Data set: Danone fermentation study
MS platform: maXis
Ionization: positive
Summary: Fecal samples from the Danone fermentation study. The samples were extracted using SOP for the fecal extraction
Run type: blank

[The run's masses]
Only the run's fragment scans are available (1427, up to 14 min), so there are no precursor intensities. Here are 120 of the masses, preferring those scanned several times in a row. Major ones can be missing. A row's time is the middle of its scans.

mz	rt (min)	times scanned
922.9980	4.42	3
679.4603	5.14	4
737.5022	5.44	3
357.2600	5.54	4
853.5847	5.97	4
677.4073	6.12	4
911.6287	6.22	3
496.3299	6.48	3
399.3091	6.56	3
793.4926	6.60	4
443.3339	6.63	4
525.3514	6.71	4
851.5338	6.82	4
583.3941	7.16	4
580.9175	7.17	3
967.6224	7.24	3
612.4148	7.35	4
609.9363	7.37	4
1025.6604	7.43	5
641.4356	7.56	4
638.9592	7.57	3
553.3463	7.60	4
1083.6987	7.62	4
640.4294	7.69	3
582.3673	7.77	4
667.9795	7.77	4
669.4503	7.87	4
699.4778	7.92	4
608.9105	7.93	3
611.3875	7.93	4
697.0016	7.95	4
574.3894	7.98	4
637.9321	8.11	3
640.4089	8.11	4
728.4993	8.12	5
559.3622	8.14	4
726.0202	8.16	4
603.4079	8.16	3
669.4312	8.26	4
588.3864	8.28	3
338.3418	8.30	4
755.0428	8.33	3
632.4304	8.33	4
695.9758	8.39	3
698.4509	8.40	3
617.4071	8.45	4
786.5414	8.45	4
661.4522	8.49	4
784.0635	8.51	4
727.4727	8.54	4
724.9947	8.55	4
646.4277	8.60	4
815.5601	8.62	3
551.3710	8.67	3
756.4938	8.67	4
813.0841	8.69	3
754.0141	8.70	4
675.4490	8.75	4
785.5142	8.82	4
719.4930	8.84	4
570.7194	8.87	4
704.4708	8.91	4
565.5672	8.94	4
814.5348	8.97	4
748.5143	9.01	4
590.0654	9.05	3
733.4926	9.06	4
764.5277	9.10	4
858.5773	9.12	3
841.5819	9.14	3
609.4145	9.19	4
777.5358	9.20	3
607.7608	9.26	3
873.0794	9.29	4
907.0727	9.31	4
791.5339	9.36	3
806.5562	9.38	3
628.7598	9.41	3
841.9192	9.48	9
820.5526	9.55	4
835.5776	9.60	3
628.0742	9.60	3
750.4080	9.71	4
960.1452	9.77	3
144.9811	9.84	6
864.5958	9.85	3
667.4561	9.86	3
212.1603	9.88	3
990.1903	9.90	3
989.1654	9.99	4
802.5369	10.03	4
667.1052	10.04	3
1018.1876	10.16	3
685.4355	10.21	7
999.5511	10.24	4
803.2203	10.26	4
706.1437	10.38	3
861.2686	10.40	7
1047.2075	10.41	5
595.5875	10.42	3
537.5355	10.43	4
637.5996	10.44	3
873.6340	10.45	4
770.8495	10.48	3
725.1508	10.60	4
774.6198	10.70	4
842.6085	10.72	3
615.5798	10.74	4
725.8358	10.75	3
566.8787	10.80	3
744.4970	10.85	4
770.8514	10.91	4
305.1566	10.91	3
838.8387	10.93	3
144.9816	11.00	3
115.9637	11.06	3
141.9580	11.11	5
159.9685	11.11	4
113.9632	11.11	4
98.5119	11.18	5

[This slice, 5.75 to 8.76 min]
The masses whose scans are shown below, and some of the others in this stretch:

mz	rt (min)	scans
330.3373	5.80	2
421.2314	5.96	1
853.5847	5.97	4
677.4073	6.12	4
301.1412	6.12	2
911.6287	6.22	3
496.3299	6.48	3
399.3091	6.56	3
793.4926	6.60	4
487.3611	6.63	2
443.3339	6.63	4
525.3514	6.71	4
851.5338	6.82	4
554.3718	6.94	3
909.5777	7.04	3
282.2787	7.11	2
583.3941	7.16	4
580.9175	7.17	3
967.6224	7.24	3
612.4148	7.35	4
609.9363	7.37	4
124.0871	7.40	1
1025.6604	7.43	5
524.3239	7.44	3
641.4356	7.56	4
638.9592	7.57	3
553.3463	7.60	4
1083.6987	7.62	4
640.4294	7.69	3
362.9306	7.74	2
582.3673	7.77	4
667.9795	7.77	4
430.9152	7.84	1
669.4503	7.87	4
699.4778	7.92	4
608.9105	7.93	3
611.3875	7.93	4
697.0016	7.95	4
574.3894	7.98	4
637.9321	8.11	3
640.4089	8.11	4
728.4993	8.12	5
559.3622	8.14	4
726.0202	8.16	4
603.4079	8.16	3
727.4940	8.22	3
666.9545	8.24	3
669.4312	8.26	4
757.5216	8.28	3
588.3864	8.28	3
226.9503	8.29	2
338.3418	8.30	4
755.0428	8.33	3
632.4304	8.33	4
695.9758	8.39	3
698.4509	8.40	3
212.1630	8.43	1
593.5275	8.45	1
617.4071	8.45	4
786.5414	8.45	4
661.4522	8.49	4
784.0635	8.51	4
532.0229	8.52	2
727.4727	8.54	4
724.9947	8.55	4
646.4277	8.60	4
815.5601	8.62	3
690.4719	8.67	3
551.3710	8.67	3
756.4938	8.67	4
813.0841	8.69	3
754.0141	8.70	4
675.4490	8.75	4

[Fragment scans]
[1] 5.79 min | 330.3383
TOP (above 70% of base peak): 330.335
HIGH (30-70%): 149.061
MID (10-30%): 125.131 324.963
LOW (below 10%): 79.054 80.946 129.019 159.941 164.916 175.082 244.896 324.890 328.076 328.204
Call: Best ion formula, uncertain: C20H44NO2+. This scan alone may not settle the call.

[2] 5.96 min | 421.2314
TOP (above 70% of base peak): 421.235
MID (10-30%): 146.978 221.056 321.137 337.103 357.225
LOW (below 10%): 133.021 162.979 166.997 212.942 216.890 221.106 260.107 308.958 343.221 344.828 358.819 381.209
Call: Best ion formula, uncertain: C18H39NaO7P+.

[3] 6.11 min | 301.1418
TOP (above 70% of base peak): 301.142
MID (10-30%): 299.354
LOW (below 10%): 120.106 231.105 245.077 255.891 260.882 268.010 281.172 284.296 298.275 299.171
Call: Best ion formula, uncertain: C16H22NaO4+. This scan alone may not settle the call.

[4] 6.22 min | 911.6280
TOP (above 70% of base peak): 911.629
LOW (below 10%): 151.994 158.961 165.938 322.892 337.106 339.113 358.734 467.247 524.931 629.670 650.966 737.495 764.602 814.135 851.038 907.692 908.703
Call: Best ion formula, uncertain: C45H92NaO16+. This ion alone may not settle the call.

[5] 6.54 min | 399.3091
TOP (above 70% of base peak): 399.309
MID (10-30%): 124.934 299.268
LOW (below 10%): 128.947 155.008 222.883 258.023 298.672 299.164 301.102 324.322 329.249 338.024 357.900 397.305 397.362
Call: Ion formula C21H44NaO5+; adduct and structure open. This ion alone may not settle the call.

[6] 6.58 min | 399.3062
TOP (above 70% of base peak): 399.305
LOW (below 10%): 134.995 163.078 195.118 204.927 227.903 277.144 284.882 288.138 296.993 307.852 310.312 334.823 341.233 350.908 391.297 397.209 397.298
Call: Best ion formula, uncertain: C21H44NaO5+. This ion alone may not settle the call.

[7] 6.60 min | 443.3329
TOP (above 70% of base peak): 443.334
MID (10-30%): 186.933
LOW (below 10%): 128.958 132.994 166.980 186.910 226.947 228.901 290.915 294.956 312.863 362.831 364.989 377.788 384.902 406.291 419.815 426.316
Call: Best ion formula, uncertain: C23H48NaO6+. This ion alone may not settle the call.

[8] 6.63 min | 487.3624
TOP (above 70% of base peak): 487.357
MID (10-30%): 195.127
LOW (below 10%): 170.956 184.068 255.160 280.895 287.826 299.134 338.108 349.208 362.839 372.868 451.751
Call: Best ion formula, uncertain: C25H52NaO7+. This ion alone may not settle the call.

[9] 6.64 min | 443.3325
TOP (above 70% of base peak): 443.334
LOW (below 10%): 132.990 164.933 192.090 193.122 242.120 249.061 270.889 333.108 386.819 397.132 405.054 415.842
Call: Best ion formula, uncertain: C23H48NaO6+. This ion alone may not settle the call.

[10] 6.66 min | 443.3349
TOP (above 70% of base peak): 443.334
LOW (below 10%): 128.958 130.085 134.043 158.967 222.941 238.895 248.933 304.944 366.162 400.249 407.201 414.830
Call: Best ion formula, uncertain: C23H48NaO6+. This ion alone may not settle the call.

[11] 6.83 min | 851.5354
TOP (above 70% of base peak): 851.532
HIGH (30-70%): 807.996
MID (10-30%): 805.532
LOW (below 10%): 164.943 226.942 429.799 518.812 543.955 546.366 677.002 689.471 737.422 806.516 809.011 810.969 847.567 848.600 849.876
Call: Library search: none. Formula: undetermined. Mass differences fit CH3NO to 806.516, CH2O2 to 805.532.

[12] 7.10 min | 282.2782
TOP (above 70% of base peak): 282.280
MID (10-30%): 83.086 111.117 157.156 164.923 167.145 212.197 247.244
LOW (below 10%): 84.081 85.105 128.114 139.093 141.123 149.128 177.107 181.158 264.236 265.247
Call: Best ion formula, uncertain: C18H36NO+.

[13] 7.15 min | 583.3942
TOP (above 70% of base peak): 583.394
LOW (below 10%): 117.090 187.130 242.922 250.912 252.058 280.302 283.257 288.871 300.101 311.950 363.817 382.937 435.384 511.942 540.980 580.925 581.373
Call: Best ion formula, uncertain: C34H56NaO6+. This ion alone may not settle the call.

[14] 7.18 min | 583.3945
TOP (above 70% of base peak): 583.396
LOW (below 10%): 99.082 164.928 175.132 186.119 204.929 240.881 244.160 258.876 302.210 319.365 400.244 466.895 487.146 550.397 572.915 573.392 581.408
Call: Best ion formula, uncertain: C34H56NaO6+. This ion alone may not settle the call.

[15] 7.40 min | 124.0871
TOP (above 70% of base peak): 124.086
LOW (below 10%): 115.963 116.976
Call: Best ion formula, uncertain: C6H10N3+.

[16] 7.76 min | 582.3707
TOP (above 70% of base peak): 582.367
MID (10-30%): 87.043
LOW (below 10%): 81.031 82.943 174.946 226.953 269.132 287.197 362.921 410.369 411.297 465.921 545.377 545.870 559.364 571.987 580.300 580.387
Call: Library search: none. Formula: undetermined. By mass alone: 87.043 C4H7O2+.

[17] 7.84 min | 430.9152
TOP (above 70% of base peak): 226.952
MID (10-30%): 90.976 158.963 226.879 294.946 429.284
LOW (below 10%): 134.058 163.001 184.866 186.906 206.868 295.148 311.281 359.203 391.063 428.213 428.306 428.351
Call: Likely salt cluster ion. (p = 0.80)

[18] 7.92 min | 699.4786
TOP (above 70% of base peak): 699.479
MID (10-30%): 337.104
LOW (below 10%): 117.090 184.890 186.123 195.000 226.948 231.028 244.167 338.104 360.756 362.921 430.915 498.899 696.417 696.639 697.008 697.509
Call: Best ion formula, uncertain: C40H68NaO8+. This ion alone may not settle the call.

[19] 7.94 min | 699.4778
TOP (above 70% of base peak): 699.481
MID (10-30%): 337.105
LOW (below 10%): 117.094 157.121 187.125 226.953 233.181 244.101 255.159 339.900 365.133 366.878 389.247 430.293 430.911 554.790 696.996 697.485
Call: Best ion formula, uncertain: C40H68NaO8+. This ion alone may not settle the call.

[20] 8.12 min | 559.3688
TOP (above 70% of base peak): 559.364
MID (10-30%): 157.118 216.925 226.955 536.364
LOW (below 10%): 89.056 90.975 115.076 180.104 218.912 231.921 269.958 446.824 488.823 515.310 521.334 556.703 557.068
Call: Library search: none. Formula: undetermined. By mass alone: 115.076 C6H11O2+.

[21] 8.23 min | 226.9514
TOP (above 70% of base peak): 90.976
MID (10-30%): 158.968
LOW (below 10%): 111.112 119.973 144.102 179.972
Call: Likely salt cluster ion. (p = 0.80)

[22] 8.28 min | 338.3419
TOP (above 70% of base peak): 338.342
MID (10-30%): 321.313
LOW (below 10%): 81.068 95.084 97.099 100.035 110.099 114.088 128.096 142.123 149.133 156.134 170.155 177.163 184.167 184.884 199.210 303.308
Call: Ion formula C22H44NO+; adduct and structure open.

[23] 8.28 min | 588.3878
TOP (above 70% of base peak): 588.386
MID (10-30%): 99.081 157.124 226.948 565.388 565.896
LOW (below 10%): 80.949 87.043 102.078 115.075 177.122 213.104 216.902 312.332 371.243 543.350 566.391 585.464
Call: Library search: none. Formula: undetermined. By mass alone: 99.081 C6H11O+, 87.043 C4H7O2+.

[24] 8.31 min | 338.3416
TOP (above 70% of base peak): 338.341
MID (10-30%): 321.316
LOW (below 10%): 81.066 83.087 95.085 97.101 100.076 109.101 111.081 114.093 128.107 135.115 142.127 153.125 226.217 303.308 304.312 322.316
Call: Probably FA 22:1 amide, C22H43NO, as [M+H]+.

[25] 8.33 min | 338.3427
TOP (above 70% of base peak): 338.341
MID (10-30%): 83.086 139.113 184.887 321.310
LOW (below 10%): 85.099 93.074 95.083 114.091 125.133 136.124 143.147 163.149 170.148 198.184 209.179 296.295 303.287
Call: Best ion formula, uncertain: C22H44NO+.

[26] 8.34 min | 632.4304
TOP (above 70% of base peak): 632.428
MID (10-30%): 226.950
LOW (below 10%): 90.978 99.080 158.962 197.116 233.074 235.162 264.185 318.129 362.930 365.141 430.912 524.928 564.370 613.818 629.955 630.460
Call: Best ion formula, uncertain: C33H63NO8P+. This scan alone may not settle the call.

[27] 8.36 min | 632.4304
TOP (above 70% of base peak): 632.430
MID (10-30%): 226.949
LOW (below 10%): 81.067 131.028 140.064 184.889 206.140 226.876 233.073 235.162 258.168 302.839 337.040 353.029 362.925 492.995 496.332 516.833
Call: Best ion formula, uncertain: C33H63NO8P+. This scan alone may not settle the call.

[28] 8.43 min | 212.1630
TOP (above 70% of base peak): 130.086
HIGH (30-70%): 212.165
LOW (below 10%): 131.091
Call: Best ion formula, uncertain: C12H22NO2+. This scan alone may not settle the call. (p = 0.82).
Possible structures for C12H21NO2 [M+H]+ (probability):
  cyclohexyl piperidine-2-carboxylate, O=C(OC1CCCCC1)C1CCCCN1 0.14
  1-cyclohexylpiperidine-2-carboxylic acid, O=C(O)C1CCCCN1C1CCCCC1 0.06
  something else 0.80
Peaks:
  130.086: C6H12NO2+ loss of C6H10
  212.165: C12H22NO2+ precursor

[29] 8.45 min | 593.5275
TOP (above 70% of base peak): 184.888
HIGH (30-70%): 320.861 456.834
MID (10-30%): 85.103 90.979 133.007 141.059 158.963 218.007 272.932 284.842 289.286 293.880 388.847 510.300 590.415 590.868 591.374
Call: Likely inorganic or metal-containing ion. (p = 0.65)

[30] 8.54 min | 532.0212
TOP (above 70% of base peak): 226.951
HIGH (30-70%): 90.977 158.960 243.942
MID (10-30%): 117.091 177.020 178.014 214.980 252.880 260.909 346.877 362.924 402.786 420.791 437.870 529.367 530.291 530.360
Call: Likely inorganic or metal-containing ion. (p = 0.65)

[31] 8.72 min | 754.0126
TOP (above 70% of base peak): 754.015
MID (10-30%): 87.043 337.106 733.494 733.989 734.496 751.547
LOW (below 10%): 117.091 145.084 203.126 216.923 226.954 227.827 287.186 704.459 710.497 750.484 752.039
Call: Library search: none. Formula: undetermined. By mass alone: 117.091 C6H13O2+, 87.043 C4H7O2+.

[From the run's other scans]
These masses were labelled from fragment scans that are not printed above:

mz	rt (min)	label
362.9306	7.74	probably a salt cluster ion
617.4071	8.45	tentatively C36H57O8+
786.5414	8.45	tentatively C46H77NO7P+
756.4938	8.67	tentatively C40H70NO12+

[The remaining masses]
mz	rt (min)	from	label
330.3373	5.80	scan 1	tentatively C20H44NO2+
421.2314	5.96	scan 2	tentatively C18H39NaO7P+
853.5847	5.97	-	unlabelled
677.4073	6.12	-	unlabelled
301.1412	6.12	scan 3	tentatively C16H22NaO4+
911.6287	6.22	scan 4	tentatively C45H92NaO16+
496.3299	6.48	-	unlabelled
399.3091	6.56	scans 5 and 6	probably C21H44NaO5+
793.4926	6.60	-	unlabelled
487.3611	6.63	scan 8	tentatively C25H52NaO7+
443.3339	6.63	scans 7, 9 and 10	tentatively C23H48NaO6+
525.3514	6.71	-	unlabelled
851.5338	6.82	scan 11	unlabelled
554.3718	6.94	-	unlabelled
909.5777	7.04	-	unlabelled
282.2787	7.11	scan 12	tentatively C18H36NO+
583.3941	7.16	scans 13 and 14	tentatively C34H56NaO6+
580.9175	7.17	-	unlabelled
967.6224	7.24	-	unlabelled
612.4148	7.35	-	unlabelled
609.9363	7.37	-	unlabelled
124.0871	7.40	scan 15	tentatively C6H10N3+
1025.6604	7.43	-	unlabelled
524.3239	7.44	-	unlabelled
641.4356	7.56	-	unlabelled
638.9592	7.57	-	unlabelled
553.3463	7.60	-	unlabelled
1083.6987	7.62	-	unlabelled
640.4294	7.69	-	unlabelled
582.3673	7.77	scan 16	unlabelled
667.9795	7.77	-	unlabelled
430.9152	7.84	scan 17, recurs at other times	probably a salt cluster ion (perhaps background, or a peak's tail)
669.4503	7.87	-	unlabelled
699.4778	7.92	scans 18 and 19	tentatively C40H68NaO8+
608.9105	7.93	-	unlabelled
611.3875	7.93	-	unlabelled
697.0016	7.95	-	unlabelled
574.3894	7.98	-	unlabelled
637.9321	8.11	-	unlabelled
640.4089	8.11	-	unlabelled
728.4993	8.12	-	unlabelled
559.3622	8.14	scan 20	unlabelled
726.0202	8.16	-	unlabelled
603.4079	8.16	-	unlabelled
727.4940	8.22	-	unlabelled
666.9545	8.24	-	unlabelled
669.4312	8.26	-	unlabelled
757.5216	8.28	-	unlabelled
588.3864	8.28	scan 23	unlabelled
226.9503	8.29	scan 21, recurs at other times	probably a salt cluster ion (perhaps background, or a peak's tail)
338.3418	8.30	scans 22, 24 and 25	likely FA 22:1 amide, C22H43NO [M+H]+, usually a lab contaminant
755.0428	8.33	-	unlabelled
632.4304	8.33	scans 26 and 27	tentatively C33H63NO8P+
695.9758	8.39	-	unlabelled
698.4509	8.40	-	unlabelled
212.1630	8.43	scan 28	tentatively C12H22NO2+
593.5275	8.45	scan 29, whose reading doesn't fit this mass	unlabelled
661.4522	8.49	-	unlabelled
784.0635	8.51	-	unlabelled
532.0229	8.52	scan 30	probably an inorganic or metal-containing ion
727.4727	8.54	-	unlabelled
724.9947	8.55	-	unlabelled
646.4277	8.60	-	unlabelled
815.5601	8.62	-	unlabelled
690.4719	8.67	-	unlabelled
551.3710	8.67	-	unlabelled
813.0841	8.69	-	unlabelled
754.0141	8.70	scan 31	unlabelled
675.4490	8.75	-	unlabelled